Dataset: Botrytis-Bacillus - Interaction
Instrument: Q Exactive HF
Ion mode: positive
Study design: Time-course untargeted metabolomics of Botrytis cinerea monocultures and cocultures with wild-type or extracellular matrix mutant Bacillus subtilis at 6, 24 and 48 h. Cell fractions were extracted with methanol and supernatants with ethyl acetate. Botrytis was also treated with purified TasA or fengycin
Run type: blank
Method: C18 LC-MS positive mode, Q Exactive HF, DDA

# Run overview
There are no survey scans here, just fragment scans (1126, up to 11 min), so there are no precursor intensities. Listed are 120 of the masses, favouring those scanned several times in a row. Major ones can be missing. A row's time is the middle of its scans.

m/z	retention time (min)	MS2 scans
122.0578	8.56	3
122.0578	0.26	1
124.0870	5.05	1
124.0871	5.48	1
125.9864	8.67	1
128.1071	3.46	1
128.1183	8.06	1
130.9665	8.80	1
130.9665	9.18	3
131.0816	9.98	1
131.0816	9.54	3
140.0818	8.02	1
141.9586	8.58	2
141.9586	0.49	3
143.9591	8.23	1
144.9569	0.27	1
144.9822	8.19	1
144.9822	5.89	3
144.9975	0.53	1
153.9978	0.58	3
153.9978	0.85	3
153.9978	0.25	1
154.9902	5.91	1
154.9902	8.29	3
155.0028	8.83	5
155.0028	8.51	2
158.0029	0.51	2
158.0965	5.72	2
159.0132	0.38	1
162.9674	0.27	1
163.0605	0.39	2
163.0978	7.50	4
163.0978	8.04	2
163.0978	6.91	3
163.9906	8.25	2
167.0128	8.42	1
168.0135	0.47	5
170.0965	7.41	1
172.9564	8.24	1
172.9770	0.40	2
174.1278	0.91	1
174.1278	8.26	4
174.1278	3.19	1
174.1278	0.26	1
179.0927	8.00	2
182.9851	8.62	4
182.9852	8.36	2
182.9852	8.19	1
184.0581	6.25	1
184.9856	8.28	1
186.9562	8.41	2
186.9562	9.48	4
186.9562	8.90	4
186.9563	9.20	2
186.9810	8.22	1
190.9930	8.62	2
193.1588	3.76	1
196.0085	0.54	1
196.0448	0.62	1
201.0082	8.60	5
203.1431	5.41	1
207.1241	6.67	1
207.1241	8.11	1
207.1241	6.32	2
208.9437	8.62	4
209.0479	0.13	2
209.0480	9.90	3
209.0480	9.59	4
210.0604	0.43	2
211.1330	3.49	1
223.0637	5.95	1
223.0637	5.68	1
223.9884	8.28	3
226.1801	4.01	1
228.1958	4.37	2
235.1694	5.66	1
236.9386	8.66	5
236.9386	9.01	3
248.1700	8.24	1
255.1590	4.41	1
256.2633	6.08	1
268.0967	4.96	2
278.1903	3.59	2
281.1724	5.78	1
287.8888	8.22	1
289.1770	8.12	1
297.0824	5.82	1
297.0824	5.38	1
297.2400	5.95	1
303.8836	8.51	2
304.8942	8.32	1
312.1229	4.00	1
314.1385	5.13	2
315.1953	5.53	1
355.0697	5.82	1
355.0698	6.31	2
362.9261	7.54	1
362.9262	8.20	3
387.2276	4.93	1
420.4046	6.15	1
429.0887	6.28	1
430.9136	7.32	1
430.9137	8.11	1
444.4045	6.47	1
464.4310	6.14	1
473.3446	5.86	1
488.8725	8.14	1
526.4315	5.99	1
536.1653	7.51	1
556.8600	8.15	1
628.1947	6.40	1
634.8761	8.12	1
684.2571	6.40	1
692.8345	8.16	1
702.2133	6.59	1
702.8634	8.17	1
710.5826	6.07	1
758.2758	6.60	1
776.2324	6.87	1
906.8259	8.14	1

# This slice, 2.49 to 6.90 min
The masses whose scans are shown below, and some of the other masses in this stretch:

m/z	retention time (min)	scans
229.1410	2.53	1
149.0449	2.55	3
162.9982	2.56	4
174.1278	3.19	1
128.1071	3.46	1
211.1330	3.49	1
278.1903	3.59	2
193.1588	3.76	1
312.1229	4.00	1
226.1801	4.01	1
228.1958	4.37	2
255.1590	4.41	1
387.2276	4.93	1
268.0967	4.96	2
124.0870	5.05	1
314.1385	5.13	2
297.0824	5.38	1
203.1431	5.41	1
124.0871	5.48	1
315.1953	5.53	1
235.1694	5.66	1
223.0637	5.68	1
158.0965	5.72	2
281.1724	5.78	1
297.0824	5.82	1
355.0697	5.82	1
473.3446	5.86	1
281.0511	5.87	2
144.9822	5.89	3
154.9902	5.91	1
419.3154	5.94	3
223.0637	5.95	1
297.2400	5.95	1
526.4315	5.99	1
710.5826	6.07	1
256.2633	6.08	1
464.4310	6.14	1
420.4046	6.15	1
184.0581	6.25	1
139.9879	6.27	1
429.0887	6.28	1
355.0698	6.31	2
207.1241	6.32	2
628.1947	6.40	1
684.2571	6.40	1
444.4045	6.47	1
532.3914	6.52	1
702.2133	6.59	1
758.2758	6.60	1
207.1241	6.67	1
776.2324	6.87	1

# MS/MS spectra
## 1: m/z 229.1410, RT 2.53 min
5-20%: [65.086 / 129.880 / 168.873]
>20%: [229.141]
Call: Ion formula C10H22NaO4+; adduct and structure open. Another ion of the same compound would help confirm this.

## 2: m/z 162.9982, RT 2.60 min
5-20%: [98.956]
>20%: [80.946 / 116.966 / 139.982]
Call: Reads as inorganic or metal-containing ion. Confidence 0.80.

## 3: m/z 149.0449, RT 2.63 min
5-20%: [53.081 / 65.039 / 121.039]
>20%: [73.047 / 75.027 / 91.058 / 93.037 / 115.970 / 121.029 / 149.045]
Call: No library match. Formula candidates: C6H13S2+, score 0.12.

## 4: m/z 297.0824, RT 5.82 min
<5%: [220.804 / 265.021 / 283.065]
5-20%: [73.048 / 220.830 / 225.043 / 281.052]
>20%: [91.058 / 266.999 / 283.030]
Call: Probably not a sample metabolite as such: iron adduct ion, FeC10H25O4S+. Confidence 0.68.

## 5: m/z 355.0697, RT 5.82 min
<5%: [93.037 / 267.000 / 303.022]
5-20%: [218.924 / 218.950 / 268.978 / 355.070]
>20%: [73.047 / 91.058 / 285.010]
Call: Reads as siloxane background ion. Confidence 0.95.

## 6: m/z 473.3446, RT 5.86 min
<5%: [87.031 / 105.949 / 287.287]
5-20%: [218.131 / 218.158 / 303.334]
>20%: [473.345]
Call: Tentative composition C24H50NaO7+. Another ion of the same compound would help confirm this.

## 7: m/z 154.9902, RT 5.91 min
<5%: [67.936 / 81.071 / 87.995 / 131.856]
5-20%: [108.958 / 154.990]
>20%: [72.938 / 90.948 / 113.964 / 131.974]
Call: Reads as inorganic or metal-containing ion. Confidence 0.80.

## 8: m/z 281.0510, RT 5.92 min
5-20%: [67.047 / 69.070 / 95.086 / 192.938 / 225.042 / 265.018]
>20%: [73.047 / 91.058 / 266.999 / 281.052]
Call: Reads as siloxane background ion. Confidence 0.95.

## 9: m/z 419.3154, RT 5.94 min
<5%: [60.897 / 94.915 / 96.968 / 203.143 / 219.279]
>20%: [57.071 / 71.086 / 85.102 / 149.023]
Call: Likely formula C26H42O4 ([M+H]+, ion C26H43O4+). Confidence 0.97. Likely class: Benzene and substituted derivatives.

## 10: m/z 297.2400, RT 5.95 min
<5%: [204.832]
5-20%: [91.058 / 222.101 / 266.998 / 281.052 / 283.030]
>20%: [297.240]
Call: Reads as siloxane background ion. This scan alone may not settle the call. Confidence 0.93.

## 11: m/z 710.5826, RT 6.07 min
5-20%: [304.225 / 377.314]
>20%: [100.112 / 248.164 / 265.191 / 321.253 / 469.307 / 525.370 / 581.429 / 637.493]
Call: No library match. Formula candidates: C44H76N3O4+, score 0.08. Small ions: 100.112 C6H14N+.

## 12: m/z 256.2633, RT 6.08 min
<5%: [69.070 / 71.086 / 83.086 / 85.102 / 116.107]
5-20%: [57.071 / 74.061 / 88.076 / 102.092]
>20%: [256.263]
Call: Likely Palmitamide, CCCCCCCCCCCCCCCC(N)=O or a close isomer (C16H33NO, [M+H]+). Confidence 0.88. Likely class: Fatty Acyls.

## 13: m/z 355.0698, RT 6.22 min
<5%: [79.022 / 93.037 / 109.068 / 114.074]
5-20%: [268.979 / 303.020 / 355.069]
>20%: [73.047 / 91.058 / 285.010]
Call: Reads as siloxane background ion. Confidence 0.95.

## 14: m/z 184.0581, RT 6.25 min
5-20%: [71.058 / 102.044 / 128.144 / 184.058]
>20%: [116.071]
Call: Likely formula C6H11NO4 ([M+Na]+, ion C6H11NNaO4+). Confidence 0.84. Likely class: Carboxylic acids and derivatives. Another ion of the same compound would help confirm this.

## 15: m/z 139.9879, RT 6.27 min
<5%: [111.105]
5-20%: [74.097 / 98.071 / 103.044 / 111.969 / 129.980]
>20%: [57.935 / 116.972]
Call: Reads as inorganic or metal-containing ion. Confidence 0.80.

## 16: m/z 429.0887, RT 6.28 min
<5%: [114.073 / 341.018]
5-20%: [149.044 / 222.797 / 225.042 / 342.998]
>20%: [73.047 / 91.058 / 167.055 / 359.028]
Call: Reads as siloxane background ion. Confidence 0.95.

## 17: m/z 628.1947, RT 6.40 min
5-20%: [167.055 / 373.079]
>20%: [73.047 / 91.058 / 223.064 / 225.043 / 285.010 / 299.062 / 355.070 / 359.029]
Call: Reads as siloxane background ion. Confidence 0.95.

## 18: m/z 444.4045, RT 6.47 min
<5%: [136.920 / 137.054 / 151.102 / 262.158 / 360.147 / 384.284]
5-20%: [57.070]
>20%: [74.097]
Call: Tentative composition C26H54NO4+. Confidence 0.72.
Candidates for C26H53NO4 [M+H]+, with the chance of each:
- (1-hydroxy-3-octadecoxypropan-2-yl) N-butylcarbamate, CCCCCCCCCCCCCCCCCCOCC(CO)OC(=O)NCCCC 0.16
- other 0.84

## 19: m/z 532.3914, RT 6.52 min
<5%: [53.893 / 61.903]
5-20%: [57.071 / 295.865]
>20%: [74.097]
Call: Ion formula C32H55NO3P+; adduct and structure open. Confidence 0.90. Likely class: Benzene and substituted derivatives. This scan alone may not settle the call.

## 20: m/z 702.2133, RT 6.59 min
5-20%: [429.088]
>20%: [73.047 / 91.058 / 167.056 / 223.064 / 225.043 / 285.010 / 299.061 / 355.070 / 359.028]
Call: Reads as siloxane background ion. Confidence 0.95.

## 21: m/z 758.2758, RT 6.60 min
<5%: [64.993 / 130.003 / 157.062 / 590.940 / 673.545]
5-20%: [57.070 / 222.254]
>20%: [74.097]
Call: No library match. Formula candidates: C32H50NNaO16P+, score 0.26. Small ions: 74.097 C4H12N+, 57.070 C4H9+.

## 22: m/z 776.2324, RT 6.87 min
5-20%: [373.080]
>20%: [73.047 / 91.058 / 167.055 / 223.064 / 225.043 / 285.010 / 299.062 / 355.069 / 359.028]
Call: Reads as siloxane background ion. Confidence 0.95.

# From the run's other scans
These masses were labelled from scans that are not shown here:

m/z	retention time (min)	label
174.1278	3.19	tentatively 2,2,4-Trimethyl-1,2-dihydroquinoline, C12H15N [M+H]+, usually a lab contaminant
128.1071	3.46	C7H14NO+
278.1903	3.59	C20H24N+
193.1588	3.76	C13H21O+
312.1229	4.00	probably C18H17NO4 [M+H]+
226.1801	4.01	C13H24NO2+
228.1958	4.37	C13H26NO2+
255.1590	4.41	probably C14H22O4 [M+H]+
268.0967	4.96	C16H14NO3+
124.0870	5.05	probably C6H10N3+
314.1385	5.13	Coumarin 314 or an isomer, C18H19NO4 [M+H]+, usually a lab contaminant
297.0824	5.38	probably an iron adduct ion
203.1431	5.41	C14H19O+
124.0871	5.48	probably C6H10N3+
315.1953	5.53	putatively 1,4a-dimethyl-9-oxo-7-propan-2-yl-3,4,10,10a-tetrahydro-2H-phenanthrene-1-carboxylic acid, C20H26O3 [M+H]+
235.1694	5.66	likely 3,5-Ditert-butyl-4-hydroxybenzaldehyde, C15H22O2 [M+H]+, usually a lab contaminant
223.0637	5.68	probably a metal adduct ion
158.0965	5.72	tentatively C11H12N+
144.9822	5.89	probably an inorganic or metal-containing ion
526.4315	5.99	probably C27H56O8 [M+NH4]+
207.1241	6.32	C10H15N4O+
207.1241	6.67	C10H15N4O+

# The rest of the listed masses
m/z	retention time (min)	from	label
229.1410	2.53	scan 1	probably C10H22NaO4+
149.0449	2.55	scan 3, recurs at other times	unknown (perhaps background, or a peak's tail)
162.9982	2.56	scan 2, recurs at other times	probably an inorganic or metal-containing ion (perhaps background, or a peak's tail)
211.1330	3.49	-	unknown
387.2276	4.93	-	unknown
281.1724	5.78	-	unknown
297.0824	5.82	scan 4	probably an iron adduct ion
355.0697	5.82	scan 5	probably a siloxane background ion
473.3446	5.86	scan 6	tentatively C24H50NaO7+
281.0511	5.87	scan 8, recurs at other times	probably a siloxane background ion (perhaps background, or a peak's tail)
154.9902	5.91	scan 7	probably an inorganic or metal-containing ion
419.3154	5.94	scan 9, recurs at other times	probably C26H42O4 [M+H]+ (perhaps background, or a peak's tail)
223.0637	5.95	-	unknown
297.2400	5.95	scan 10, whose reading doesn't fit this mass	unknown
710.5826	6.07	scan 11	unknown
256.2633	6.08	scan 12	likely Palmitamide or an isomer, C16H33NO [M+H]+, usually a lab contaminant
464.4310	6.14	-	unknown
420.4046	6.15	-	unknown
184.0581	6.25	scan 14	probably C6H11NO4 [M+Na]+
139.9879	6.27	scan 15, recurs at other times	probably an inorganic or metal-containing ion (perhaps background, or a peak's tail)
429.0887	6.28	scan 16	probably a siloxane background ion
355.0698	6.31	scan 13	probably a siloxane background ion
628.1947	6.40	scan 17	probably a siloxane background ion
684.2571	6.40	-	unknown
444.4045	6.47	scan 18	tentatively C26H54NO4+
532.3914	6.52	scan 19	probably C32H55NO3P+
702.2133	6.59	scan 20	probably a siloxane background ion
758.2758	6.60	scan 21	unknown
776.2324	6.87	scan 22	probably a siloxane background ion